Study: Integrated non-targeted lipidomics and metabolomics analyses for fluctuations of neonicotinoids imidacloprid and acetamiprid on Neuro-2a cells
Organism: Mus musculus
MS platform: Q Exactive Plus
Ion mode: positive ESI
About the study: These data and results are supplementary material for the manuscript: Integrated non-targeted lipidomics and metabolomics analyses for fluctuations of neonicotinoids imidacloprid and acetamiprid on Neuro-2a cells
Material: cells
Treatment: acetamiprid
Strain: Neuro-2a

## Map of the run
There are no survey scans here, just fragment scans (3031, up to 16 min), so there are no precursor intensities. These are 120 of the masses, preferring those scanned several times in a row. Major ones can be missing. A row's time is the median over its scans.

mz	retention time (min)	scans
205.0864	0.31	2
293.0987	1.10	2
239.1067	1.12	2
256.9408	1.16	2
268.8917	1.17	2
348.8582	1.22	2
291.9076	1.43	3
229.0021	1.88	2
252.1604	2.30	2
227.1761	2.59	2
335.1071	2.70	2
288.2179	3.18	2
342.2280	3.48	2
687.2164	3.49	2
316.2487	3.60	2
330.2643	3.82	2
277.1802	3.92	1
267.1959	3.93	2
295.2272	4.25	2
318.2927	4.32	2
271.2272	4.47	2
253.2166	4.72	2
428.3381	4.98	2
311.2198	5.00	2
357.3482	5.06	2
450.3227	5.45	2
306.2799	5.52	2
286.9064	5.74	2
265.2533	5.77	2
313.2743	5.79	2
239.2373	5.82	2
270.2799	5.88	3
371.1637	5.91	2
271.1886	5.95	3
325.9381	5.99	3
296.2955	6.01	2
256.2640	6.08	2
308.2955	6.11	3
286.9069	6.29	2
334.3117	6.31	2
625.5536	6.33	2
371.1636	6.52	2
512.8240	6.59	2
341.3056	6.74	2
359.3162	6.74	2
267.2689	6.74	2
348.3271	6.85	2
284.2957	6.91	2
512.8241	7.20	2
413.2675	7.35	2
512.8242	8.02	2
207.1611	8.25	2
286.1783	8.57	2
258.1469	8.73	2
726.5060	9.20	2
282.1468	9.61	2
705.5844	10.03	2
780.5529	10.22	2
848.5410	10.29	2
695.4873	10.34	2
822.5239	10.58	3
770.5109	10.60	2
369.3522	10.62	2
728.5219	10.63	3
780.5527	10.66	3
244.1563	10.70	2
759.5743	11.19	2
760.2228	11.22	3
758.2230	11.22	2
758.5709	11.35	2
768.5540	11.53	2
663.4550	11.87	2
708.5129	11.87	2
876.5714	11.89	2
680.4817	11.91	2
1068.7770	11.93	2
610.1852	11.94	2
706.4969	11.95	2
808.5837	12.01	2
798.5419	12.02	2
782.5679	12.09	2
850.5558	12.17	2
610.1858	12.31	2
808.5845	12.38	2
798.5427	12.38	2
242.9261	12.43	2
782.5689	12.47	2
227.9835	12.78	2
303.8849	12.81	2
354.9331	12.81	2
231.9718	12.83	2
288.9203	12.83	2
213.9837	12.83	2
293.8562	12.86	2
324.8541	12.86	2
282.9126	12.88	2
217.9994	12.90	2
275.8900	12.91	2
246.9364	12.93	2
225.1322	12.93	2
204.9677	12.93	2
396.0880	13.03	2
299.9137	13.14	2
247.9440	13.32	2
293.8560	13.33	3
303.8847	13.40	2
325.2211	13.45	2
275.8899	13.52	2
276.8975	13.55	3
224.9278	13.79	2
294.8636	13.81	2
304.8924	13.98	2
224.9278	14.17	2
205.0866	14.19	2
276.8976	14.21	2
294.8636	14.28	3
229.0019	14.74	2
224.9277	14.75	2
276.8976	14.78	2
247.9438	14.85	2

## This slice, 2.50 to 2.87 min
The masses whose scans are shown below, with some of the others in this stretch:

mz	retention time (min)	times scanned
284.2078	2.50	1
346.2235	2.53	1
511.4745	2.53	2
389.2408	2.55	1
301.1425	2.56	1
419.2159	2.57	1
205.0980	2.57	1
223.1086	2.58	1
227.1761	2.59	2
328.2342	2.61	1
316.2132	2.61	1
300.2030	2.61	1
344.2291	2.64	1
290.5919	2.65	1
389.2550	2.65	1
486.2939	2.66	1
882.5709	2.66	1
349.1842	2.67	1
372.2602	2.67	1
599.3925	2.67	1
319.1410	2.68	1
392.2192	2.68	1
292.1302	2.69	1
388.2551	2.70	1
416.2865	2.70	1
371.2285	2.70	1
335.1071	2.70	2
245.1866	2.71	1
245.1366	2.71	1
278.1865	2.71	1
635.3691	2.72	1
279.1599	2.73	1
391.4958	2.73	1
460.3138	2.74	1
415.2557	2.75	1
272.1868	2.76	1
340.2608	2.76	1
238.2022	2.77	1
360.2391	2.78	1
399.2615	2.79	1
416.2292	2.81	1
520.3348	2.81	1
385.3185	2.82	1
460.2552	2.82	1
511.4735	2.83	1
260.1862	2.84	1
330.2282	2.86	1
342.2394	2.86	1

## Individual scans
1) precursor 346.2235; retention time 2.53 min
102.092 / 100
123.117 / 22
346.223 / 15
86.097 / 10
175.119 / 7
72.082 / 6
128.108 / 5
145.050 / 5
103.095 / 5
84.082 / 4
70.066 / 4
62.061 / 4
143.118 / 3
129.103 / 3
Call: Ion C17H32NO6+, likely [M+H]+ of C17H31NO6; structure open.
Possible structures for C17H31NO6 [M+H]+ (probability): CC1(C)CC(OC(=O)CCC(=O)OCCO)CC(C)(C)N1CCO (in silico): 0.16; CC1(C)CC(OCCOC(=O)CCC(=O)O)CC(C)(C)N1CCO (in silico): 0.05; not listed: 0.79
Peaks: m/z 70.066 C4H8N+; m/z 72.082 C4H10N+; m/z 84.082 C5H10N+; m/z 86.097 C5H12N+; m/z 102.092 C5H12NO+; m/z 123.117 C9H15+; m/z 128.108 C7H14NO+; m/z 145.050 C6H9O4+; m/z 346.223 precursor

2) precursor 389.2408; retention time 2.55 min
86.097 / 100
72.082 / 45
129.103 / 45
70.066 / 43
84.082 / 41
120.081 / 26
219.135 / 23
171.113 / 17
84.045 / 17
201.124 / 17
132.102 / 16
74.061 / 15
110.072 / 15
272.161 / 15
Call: Ion C17H33N4O6+, likely [M+H]+ of C17H32N4O6; structure open.
Peaks: m/z 70.066 C4H8N+; m/z 72.082 C4H10N+; m/z 74.061 C3H8NO+; m/z 84.045 C4H6NO+; m/z 84.082 C5H10N+; m/z 86.097 C5H12N+; m/z 110.072 C5H8N3+; m/z 120.081 C8H10N+; m/z 129.103 C6H13N2O+; m/z 132.102 C6H14NO2+; m/z 171.113 C8H15N2O2+; m/z 201.124 C9H17N2O3+; m/z 219.135 C9H19N2O4+; m/z 272.161 C12H22N3O4+

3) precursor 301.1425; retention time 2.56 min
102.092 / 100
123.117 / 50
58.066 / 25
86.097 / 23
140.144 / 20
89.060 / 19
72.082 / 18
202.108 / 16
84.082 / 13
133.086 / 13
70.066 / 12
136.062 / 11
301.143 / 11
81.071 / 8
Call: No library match. No formula scored well. Fragments with one fitting formula: 140.144 C9H18N+, 136.062 C5H6N5+, 133.086 C6H13O3+, 123.117 C9H15+, 102.092 C5H12NO+, 89.060 C4H9O2+, 86.097 C5H12N+, 84.082 C5H10N+, 81.071 C6H9+, 72.082 C4H10N+, 70.066 C4H8N+, 58.066 C3H8N+. Often a marker: 89.060 (polyethylene glycol unit), 86.097 (leucine or isoleucine immonium); isomers are possible.

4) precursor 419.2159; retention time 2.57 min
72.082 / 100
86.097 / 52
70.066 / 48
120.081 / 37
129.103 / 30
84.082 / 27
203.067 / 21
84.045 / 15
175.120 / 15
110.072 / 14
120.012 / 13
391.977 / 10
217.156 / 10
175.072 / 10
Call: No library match. No formula scored well. Fragments with one fitting formula: 129.103 C6H13N2O+, 120.081 C8H10N+, 110.072 C5H8N3+, 86.097 C5H12N+, 84.082 C5H10N+, 84.045 C4H6NO+, 72.082 C4H10N+, 70.066 C4H8N+. Often a marker: 120.081 (phenylalanine immonium), 86.097 (leucine or isoleucine immonium), 84.082 (lysine or pipecolate immonium); isomers are possible.

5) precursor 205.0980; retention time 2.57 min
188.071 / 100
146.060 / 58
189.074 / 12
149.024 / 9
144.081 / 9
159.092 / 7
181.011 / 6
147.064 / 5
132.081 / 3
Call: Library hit: Tryptophan; C11H12N2O2; [M+H]+; NC(Cc1c[nH]c2ccccc12)C(=O)O. The spectrum does not separate it from O=C(O)CNCc1c[nH]c2ccccc12. Belongs to Organoheterocyclic compounds / Indoles and derivatives.
Peaks: m/z 132.081 C9H10N+; m/z 144.081 C10H10N+; m/z 146.060 C9H8NO+; m/z 159.092 C10H11N2+; m/z 188.071 C11H10NO2+

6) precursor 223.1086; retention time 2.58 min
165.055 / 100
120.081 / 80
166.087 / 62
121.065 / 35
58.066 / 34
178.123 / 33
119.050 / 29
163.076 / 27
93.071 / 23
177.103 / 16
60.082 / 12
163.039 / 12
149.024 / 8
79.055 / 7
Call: Level 3: C11H14N2O3 | [M+H]+ | Glycyl-L-phenylalanine or isomer | NCC(=O)NC(Cc1ccccc1)C(=O)O.
Peaks: m/z 58.066 C3H8N+; m/z 60.082 C3H10N+; m/z 79.055 C6H7+; m/z 93.071 C7H9+; m/z 119.050 C8H7O+; m/z 120.081 C8H10N+; m/z 121.065 C8H9O+; m/z 163.039 C9H7O3+; m/z 165.055 C9H9O3+; m/z 166.087 C9H12NO2+; m/z 177.103 C10H13N2O+

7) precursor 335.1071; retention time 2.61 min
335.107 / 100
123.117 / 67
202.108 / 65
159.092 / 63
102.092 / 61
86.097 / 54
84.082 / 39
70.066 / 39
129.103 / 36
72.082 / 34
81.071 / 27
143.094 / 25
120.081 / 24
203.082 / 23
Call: [M+H]+ of C16H18N2O4S; probably Penicillin G, CC1(C)SC2C(NC(=O)Cc3ccccc3)C(=O)N2C1C(=O)O or a near isomer. This scan alone may not settle the call.
Peaks: m/z 70.066 C4H8N+; m/z 72.082 C4H10N+; m/z 81.071 C6H9+; m/z 84.082 C5H10N+; m/z 86.097 C5H12N+; m/z 102.092 C5H12NO+; m/z 120.081 C8H10N+; m/z 123.117 C9H15+; m/z 129.103 C6H13N2O+; m/z 159.092 C10H11N2+; m/z 203.082 C11H11N2O2+; m/z 335.107 precursor

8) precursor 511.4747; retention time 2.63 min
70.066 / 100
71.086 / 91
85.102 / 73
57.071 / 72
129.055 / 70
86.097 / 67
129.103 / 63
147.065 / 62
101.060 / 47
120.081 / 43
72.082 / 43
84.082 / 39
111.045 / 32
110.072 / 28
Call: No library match. No formula scored well. Fragments with one fitting formula: 129.103 C6H13N2O+, 129.055 C6H9O3+, 120.081 C8H10N+, 111.045 C6H7O2+, 110.072 C5H8N3+, 101.060 C5H9O2+, 86.097 C5H12N+, 85.102 C6H13+, 84.082 C5H10N+, 72.082 C4H10N+, 71.086 C5H11+, 70.066 C4H8N+. Often a marker: 120.081 (phenylalanine immonium), 110.072 (histidine immonium), 86.097 (leucine or isoleucine immonium); isomers are possible.

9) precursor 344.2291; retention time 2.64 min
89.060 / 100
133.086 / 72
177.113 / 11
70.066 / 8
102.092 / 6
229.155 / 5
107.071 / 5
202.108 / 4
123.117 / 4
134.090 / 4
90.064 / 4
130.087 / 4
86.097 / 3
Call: heptaethylene glycol, OCCOCCOCCOCCOCCOCCOCCO; C14H30O8, [M+NH4]+. No standard was run. Likely class: Organooxygen compounds.
Possible structures for C14H30O8 [M+NH4]+ (probability): heptaethylene glycol, OCCOCCOCCOCCOCCOCCOCCO: 0.93; not listed: 0.07
Peaks: m/z 89.060 C4H9O2+ from *CCOCCO; m/z 107.071 C4H11O3+ from *OCCOCCO; m/z 133.086 C6H13O3+ from *CCOCCOCCO; m/z 177.113 C8H17O4+ from *CCOCCOCCOCCO

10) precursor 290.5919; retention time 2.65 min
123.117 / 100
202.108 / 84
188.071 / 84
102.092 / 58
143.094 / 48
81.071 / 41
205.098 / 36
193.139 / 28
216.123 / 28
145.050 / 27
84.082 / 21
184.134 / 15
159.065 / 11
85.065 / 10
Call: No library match. No formula scored well. Fragments with one fitting formula: 85.065 C5H9O+, 84.082 C5H10N+, 81.071 C6H9+. Often a marker: 84.082 (lysine or pipecolate immonium); isomers are possible.

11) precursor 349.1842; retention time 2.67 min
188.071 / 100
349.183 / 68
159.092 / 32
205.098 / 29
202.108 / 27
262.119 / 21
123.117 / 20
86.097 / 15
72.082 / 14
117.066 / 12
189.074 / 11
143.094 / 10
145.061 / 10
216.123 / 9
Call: Comes out with scan 9, and the two masses fit one molecule, C14H30O8, as [M+NH4]+ there and [M+Na]+ here. From this scan alone: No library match. No formula scored well. Fragments with one fitting formula: 145.061 C5H9N2O3+, 123.117 C9H15+, 117.066 C4H9N2O2+, 86.097 C5H12N+, 72.082 C4H10N+.

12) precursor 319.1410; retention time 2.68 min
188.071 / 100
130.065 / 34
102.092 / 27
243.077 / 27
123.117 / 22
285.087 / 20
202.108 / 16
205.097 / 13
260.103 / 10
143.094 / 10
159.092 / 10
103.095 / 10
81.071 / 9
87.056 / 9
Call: [M+H]+ of C15H18N4O4; probably Asn-Trp, NC(=O)CC(N)C(=O)NC(Cc1c[nH]c2ccccc12)C(=O)O or a near isomer. Likely class: Carboxylic acids and derivatives.
Peaks: m/z 81.071 C6H9+; m/z 87.056 C3H7N2O+; m/z 102.092 C5H12NO+; m/z 123.117 C9H15+; m/z 130.065 C9H8N+; m/z 159.092 C10H11N2+; m/z 188.071 C11H10NO2+; m/z 202.108 C9H16NO4+; m/z 205.097 C11H13N2O2+

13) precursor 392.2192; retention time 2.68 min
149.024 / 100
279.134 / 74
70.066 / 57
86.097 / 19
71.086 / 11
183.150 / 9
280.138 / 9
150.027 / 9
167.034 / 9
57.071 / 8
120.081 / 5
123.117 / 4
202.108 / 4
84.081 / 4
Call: [M+H]+ of C20H29N3O5; a weak lead is Tyr-Leu-Pro, CC(C)CC(NC(=O)C(N)Cc1ccc(O)cc1)C(=O)N1CCCC1C(=O)O or something close to it.
Peaks: m/z 57.071 C4H9+; m/z 70.066 C4H8N+; m/z 71.086 C5H11+; m/z 84.081 C5H10N+; m/z 86.097 C5H12N+; m/z 120.081 C8H10N+; m/z 123.117 C9H15+; m/z 149.024 C8H5O3+; m/z 167.034 C8H7O4+; m/z 183.150 C10H19N2O+; m/z 202.108 C9H16NO4+; m/z 279.134 C14H19N2O4+

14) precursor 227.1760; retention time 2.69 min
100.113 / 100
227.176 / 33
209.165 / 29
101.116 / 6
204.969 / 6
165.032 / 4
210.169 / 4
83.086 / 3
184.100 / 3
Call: Ion formula C12H23N2O2+; adduct and structure open.
Peaks: m/z 100.113 C6H14N+; m/z 209.165 C12H21N2O+; m/z 227.176 precursor

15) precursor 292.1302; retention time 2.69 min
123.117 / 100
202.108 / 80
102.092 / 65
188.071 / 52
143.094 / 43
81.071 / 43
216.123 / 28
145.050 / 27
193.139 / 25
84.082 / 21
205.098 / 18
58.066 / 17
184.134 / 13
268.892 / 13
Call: Tentative composition C14H18N3O4+.
Peaks: m/z 58.066 C3H8N+; m/z 81.071 C6H9+; m/z 84.082 C5H10N+; m/z 102.092 C5H12NO+; m/z 123.117 C9H15+; m/z 145.050 C6H9O4+; m/z 188.071 C11H10NO2+; m/z 205.098 C11H13N2O2+

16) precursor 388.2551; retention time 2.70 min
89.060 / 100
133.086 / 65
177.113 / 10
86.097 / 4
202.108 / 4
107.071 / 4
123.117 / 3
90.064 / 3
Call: [M+NH4]+ of C16H34O9, probably Octaethylene glycol, OCCOCCOCCOCCOCCOCCOCCOCCO. Likely class: Organooxygen compounds.
Possible structures for C16H34O9 [M+NH4]+ (probability): Octaethylene glycol, OCCOCCOCCOCCOCCOCCOCCOCCO: 0.88; not listed: 0.12
Peaks: m/z 89.060 C4H9O2+ from *CCOCCO; m/z 133.086 C6H13O3+ from *CCOCCOCCO; m/z 177.113 C8H17O4+ from *CCOCCOCCOCCO

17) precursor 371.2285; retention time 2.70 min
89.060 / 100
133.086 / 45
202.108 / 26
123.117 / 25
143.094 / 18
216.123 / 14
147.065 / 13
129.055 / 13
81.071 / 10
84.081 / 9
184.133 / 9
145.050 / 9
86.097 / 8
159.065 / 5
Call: Elutes with scan 16, and the two masses fit one molecule, C16H34O9, as [M+NH4]+ there and [M+H]+ here. That would make the ion C16H35O9+.
Peaks: m/z 81.071 C6H9+; m/z 89.060 C4H9O2+; m/z 123.117 C9H15+; m/z 129.055 C6H9O3+; m/z 133.086 C6H13O3+; m/z 145.050 C6H9O4+; m/z 147.065 C6H11O4+; m/z 159.065 C7H11O4+

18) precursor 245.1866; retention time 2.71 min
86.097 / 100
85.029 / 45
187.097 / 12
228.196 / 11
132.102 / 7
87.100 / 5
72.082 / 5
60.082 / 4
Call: Tentative: Leucylleucine (C12H24N2O3, [M+H]+), CC(C)CC(N)C(=O)NC(CC(C)C)C(=O)O, or a close isomer. Ambiguous: H-Leu-Ile-OH (CCC(C)C(NC(=O)C(N)CC(C)C)C(=O)O) fits too. Belongs to Carboxylic acids and derivatives.
Peaks: m/z 72.082 C4H10N+; m/z 86.097 C5H12N+; m/z 132.102 C6H14NO2+

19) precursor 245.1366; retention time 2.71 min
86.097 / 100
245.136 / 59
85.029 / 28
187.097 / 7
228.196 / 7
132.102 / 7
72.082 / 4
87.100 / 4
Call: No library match. No formula scored well. Fragments with one fitting formula: 86.097 C5H12N+. Often a marker: 86.097 (leucine or isoleucine immonium); isomers are possible.

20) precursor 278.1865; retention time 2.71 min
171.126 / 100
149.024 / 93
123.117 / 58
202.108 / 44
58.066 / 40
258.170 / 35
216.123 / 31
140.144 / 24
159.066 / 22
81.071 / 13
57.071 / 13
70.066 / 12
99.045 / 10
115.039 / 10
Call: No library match. No formula scored well. Fragments with one fitting formula: 140.144 C9H18N+, 123.117 C9H15+, 99.045 C5H7O2+, 81.071 C6H9+, 70.066 C4H8N+, 58.066 C3H8N+, 57.071 C4H9+.

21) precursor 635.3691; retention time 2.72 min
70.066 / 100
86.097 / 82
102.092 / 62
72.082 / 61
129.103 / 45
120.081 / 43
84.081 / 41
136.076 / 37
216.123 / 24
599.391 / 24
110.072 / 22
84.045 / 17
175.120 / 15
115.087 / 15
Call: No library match. No formula scored well. Fragments with one fitting formula: 136.076 C8H10NO+, 129.103 C6H13N2O+, 120.081 C8H10N+, 115.087 C5H11N2O+, 110.072 C5H8N3+, 102.092 C5H12NO+, 86.097 C5H12N+, 84.081 C5H10N+, 84.045 C4H6NO+, 72.082 C4H10N+, 70.066 C4H8N+. Often a marker: 136.076 (tyrosine immonium), 120.081 (phenylalanine immonium), 110.072 (histidine immonium); isomers are possible.

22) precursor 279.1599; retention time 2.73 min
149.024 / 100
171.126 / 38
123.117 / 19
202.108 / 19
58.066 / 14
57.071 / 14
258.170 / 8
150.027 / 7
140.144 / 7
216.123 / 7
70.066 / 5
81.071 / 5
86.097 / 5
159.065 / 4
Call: [M+H]+ of C16H22O4; a weak lead is Dibutyl phthalate, CCCCOC(=O)c1ccccc1C(=O)OCCCC or something close to it.
Possible structures for C16H22O4 [M+H]+ (probability): Dibutyl phthalate, CCCCOC(=O)c1ccccc1C(=O)OCCCC: 0.26; Octyl hydrogen phthalate, CCCCCCCCOC(=O)c1ccccc1C(=O)O: 0.09; Diisobutyl phthalate, CC(C)COC(=O)c1ccccc1C(=O)OCC(C)C: 0.07; 1-O-butyl 2-O-tert-butyl benzene-1,2-dicarboxylate, CCCCOC(=O)c1ccccc1C(=O)OC(C)(C)C: 0.04; not listed: 0.54
Peaks: m/z 57.071 C4H9+; m/z 81.071 C6H9+; m/z 123.117 C9H15+; m/z 149.024 C8H5O3+; m/z 159.065 C7H11O4+

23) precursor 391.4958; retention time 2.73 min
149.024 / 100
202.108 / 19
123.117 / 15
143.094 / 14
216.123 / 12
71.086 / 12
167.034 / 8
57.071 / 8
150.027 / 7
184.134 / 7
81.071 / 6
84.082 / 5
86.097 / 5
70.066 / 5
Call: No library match. No formula scored well. Fragments with one fitting formula: 123.117 C9H15+, 86.097 C5H12N+, 84.082 C5H10N+, 81.071 C6H9+, 71.086 C5H11+, 70.066 C4H8N+, 57.071 C4H9+.

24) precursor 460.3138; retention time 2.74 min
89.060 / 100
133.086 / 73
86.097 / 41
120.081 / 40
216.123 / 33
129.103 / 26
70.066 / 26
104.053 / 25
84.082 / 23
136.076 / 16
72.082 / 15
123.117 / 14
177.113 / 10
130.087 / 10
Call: Tentative composition C21H42N5O6+. The call may need more than this one scan.
Peaks: m/z 70.066 C4H8N+; m/z 72.082 C4H10N+; m/z 84.082 C5H10N+; m/z 86.097 C5H12N+; m/z 120.081 C8H10N+; m/z 123.117 C9H15+; m/z 129.103 C6H13N2O+; m/z 130.087 C6H12NO2+; m/z 136.076 C8H10NO+; m/z 216.123 C10H18NO4+

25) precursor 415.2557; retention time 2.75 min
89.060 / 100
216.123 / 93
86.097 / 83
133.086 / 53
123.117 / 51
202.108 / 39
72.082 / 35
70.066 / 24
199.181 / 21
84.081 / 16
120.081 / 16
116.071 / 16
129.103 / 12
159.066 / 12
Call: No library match. Tentative formulas, best first: C19H35N4O6+ 0.41. Fragments with one fitting formula: 133.086 C6H13O3+, 129.103 C6H13N2O+, 123.117 C9H15+, 120.081 C8H10N+, 116.071 C5H10NO2+, 89.060 C4H9O2+, 86.097 C5H12N+, 84.081 C5H10N+, 72.082 C4H10N+, 70.066 C4H8N+. Often a marker: 133.086 (polyethylene glycol unit), 120.081 (phenylalanine immonium), 89.060 (polyethylene glycol unit); isomers are possible.

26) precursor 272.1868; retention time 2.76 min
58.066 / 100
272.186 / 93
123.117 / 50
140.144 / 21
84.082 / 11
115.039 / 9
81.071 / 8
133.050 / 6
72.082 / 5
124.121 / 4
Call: Ion C14H26NO4+, likely [M+H]+ of C14H25NO4; structure open. Likely class: Fatty Acyls.
Possible structures for C14H25NO4 [M+H]+ (probability): COC(=O)CCC(=O)OC1CC(C)(C)NC(C)(C)C1: 0.25; CC1(C)CC(OC(=O)CCCC(=O)O)CC(C)(C)N1: 0.23; CC(CC(=O)OC1CC(C)(C)NC(C)(C)C1)C(=O)O: 0.04; not listed: 0.48
Peaks: m/z 58.066 C3H8N+; m/z 72.082 C4H10N+; m/z 81.071 C6H9+; m/z 84.082 C5H10N+; m/z 115.039 C5H7O3+; m/z 123.117 C9H15+; m/z 133.050 C5H9O4+; m/z 140.144 C9H18N+; m/z 272.186 precursor

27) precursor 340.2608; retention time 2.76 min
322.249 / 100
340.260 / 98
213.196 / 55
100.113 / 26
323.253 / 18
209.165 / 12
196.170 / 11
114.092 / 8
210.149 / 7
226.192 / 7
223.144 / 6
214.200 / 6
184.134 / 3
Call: Ion C18H34N3O3+, likely [M+H]+ of C18H33N3O3; structure open.
Possible structures for C18H33N3O3 [M+H]+ (probability): O=C1CCCCCNC(=O)CCCCC(=O)NCCCCCCN1 (in silico): 0.17; O=C1CCCCCNC(=O)CCCCCNC(=O)CCCCCN1: 0.12; not listed: 0.71
Peaks: m/z 100.113 C6H14N+; m/z 114.092 C6H12NO+; m/z 196.170 C12H22NO+; m/z 209.165 C12H21N2O+; m/z 210.149 C12H20NO2+; m/z 213.196 C12H25N2O+; m/z 223.144 C12H19N2O2+; m/z 226.192 C12H24N3O+; m/z 322.249 C18H32N3O2+; m/z 340.260 precursor

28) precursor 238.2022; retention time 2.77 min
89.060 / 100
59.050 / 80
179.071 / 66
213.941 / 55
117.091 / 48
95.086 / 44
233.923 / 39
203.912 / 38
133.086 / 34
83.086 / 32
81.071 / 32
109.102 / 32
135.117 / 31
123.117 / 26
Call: Tentative composition C11H28NO4+. The call may need more than this one scan.
Peaks: m/z 59.050 C3H7O+; m/z 81.071 C6H9+; m/z 83.086 C6H11+; m/z 89.060 C4H9O2+; m/z 95.086 C7H11+; m/z 109.102 C8H13+; m/z 117.091 C6H13O2+; m/z 123.117 C9H15+; m/z 135.117 C10H15+

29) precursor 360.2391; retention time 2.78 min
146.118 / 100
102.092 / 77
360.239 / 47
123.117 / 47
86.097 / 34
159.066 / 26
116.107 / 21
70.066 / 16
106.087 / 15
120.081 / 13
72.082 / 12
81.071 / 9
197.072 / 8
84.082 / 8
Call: Ion C18H34NO6+, likely [M+H]+ of C18H33NO6; structure open.
Possible structures for C18H33NO6 [M+H]+ (probability): COC(=O)CCC(=O)OC1CC(C)(C)N(OCC(C)(C)O)C(C)(C)C1: 0.04; CC(C)(O)CON1C(C)(C)CC(OC(=O)CCCC(=O)O)CC1(C)C: 0.03; CC1(C)CC(O)CC(C)(C)N1CCOCCOC(=O)CCCC(=O)O (in silico): 0.03; not listed: 0.90
Peaks: m/z 70.066 C4H8N+; m/z 72.082 C4H10N+; m/z 81.071 C6H9+; m/z 84.082 C5H10N+; m/z 86.097 C5H12N+; m/z 102.092 C5H12NO+; m/z 106.087 C4H12NO2+; m/z 116.107 C6H14NO+; m/z 120.081 C8H10N+; m/z 123.117 C9H15+; m/z 146.118 C7H16NO2+; m/z 159.066 C7H11O4+; m/z 360.239 precursor

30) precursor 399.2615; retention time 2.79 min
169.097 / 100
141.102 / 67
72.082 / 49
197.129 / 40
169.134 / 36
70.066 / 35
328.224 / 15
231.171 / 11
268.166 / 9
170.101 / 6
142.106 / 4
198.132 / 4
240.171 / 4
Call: Ion C19H35N4O5+, likely [M+H]+ of C19H34N4O5; structure open.
Possible structures for C19H34N4O5 [M+H]+ (probability): CC(C)CC(NC(=O)C(NC(=O)C1CCCN1C(=O)C(C)N)C(C)C)C(=O)O (in silico): 0.10; CCC(C)C(NC(=O)C(NC(=O)C1CCCN1C(=O)C(C)N)C(C)C)C(=O)O (in silico): 0.05; not listed: 0.85
Peaks: m/z 70.066 C4H8N+; m/z 72.082 C4H10N+; m/z 141.102 C7H13N2O+; m/z 169.097 C8H13N2O2+; m/z 169.134 C9H17N2O+; m/z 197.129 C10H17N2O2+; m/z 231.171 C11H23N2O3+; m/z 268.166 C13H22N3O3+; m/z 328.224 C16H30N3O4+

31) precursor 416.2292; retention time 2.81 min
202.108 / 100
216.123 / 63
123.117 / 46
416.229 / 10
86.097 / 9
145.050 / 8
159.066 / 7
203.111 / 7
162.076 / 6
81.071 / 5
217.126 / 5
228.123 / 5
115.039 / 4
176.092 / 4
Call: Ion C20H34NO8+, likely [M+H]+ of C20H33NO8; structure open.
Peaks: m/z 81.071 C6H9+; m/z 86.097 C5H12N+; m/z 115.039 C5H7O3+; m/z 123.117 C9H15+; m/z 145.050 C6H9O4+; m/z 159.066 C7H11O4+; m/z 162.076 C6H12NO4+; m/z 202.108 C9H16NO4+; m/z 216.123 C10H18NO4+; m/z 416.229 precursor

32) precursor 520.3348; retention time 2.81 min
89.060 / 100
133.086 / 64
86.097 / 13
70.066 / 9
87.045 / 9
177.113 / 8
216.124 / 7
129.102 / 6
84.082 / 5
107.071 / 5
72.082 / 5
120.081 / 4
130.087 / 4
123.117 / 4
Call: Tentative composition C22H50NO12+.
Peaks: m/z 87.045 C4H7O2+; m/z 89.060 C4H9O2+; m/z 107.071 C4H11O3+; m/z 133.086 C6H13O3+; m/z 177.113 C8H17O4+; m/z 216.124 C10H18NO4+

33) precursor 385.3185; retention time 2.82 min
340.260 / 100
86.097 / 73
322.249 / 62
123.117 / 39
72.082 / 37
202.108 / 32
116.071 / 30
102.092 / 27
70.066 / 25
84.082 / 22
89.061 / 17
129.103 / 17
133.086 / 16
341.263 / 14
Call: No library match. No formula scored well. Fragments with one fitting formula: 133.086 C6H13O3+, 129.103 C6H13N2O+, 123.117 C9H15+, 116.071 C5H10NO2+, 102.092 C5H12NO+, 89.061 C4H9O2+, 86.097 C5H12N+, 84.082 C5H10N+, 72.082 C4H10N+, 70.066 C4H8N+. Often a marker: 133.086 (polyethylene glycol unit), 89.061 (polyethylene glycol unit), 86.097 (leucine or isoleucine immonium); isomers are possible.

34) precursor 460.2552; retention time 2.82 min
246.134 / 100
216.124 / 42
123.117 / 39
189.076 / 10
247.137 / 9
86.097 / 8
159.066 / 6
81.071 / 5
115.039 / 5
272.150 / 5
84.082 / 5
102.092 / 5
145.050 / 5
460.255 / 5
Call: Ion C22H38NO9+, likely [M+H]+ of C22H37NO9; structure open.
Possible structures for C22H37NO9 [M+H]+ (probability): COC(=O)CCC(=O)OC1CC(C)(C)N(CCOC(=O)CCC(=O)OCCO)C(C)(C)C1 (in silico): 0.20; not listed: 0.80
Peaks: m/z 81.071 C6H9+; m/z 84.082 C5H10N+; m/z 86.097 C5H12N+; m/z 102.092 C5H12NO+; m/z 115.039 C5H7O3+; m/z 123.117 C9H15+; m/z 145.050 C6H9O4+; m/z 159.066 C7H11O4+; m/z 189.076 C8H13O5+; m/z 216.124 C10H18NO4+; m/z 246.134 C11H20NO5+; m/z 272.150 C13H22NO5+; m/z 460.255 precursor

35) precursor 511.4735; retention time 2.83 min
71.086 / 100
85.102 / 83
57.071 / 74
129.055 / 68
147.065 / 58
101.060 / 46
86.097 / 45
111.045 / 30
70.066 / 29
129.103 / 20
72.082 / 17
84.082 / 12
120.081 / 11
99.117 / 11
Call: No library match. No formula scored well. Fragments with one fitting formula: 129.103 C6H13N2O+, 129.055 C6H9O3+, 120.081 C8H10N+, 111.045 C6H7O2+, 101.060 C5H9O2+, 99.117 C7H15+, 86.097 C5H12N+, 85.102 C6H13+, 84.082 C5H10N+, 72.082 C4H10N+, 71.086 C5H11+, 70.066 C4H8N+, 57.071 C4H9+. Often a marker: 86.097 (leucine or isoleucine immonium), 70.066 (proline immonium); isomers are possible.

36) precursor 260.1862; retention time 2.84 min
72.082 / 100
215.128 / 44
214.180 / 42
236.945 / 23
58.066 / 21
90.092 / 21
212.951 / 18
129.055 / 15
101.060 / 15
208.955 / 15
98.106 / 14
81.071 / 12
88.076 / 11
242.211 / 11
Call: Tentative composition C13H26NO4+.
Peaks: m/z 58.066 C3H8N+; m/z 72.082 C4H10N+; m/z 81.071 C6H9+; m/z 88.076 C4H10NO+; m/z 90.092 C4H12NO+; m/z 101.060 C5H9O2+; m/z 129.055 C6H9O3+; m/z 215.128 C11H19O4+

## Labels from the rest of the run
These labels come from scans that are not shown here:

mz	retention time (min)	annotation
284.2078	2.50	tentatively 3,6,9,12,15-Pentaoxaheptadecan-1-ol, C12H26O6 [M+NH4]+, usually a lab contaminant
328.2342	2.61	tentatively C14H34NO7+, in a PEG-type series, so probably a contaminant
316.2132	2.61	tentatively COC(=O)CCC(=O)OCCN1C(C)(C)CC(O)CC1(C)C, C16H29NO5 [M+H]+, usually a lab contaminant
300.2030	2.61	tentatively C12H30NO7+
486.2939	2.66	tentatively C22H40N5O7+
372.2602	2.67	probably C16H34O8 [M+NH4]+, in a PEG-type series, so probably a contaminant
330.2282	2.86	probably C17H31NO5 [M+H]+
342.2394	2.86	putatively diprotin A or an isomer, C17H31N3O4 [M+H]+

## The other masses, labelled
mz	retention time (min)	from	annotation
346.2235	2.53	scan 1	probably C17H31NO6 [M+H]+
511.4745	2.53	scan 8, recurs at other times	no label (perhaps background, or a peak's tail)
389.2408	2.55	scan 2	probably C17H32N4O6 [M+H]+
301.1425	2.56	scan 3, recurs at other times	no label (perhaps background, or a peak's tail)
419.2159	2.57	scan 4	no label
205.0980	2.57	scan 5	putatively Tryptophan or an isomer, C11H12N2O2 [M+H]+
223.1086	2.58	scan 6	tentatively Glycyl-L-phenylalanine or an isomer, C11H14N2O3 [M+H]+
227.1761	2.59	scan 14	C12H23N2O2+
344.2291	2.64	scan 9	heptaethylene glycol, C14H30O8 [M+NH4]+, usually a lab contaminant
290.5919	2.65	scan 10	no label
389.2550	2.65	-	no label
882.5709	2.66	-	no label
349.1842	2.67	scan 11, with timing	probably [M+Na]+ of the molecule that gives 344.2291 (heptaethylene glycol), usually a lab contaminant
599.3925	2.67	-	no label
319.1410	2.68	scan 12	likely Asn-Trp or an isomer, C15H18N4O4 [M+H]+
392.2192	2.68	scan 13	tentatively Tyr-Leu-Pro or an isomer, C20H29N3O5 [M+H]+
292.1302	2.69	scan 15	tentatively C14H18N3O4+
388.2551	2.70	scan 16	likely Octaethylene glycol, C16H34O9 [M+NH4]+, usually a lab contaminant
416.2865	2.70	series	probably a PEG-type polymer or detergent, in a series 44.026 Da apart in neutral mass
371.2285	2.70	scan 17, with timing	probably [M+H]+ of the molecule that gives 388.2551 (likely Octaethylene glycol), usually a lab contaminant
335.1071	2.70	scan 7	likely Penicillin G or an isomer, C16H18N2O4S [M+H]+
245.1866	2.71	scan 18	tentatively Leucylleucine or an isomer, C12H24N2O3 [M+H]+
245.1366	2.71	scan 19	no label
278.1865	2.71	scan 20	no label
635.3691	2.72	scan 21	no label
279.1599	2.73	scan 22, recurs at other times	tentatively Dibutyl phthalate or an isomer, C16H22O4 [M+H]+, usually a lab contaminant (perhaps background, or a peak's tail)
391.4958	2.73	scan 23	no label
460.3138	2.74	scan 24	tentatively C21H42N5O6+
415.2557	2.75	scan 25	no label
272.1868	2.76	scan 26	probably C14H25NO4 [M+H]+
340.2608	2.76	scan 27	probably C18H33N3O3 [M+H]+
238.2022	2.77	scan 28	tentatively C11H28NO4+
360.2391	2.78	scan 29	probably C18H33NO6 [M+H]+
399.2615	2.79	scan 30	probably C19H34N4O5 [M+H]+
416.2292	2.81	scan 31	probably C20H33NO8 [M+H]+
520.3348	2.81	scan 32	tentatively C22H50NO12+
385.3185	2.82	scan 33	no label
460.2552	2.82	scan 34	probably C22H37NO9 [M+H]+
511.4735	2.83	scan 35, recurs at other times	no label (perhaps background, or a peak's tail)
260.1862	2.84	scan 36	tentatively C13H26NO4+

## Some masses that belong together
- At 2.64 min, 2 masses probably come from one molecule, heptaethylene glycol (C14H30O8), usually a lab contaminant: 344.2291 [M+NH4]+ and 349.1842 [M+Na]+.
- At 2.70 min, 2 masses probably come from one molecule, likely Octaethylene glycol (C16H34O9), usually a lab contaminant: 388.2551 [M+NH4]+ and 371.2285 [M+H]+.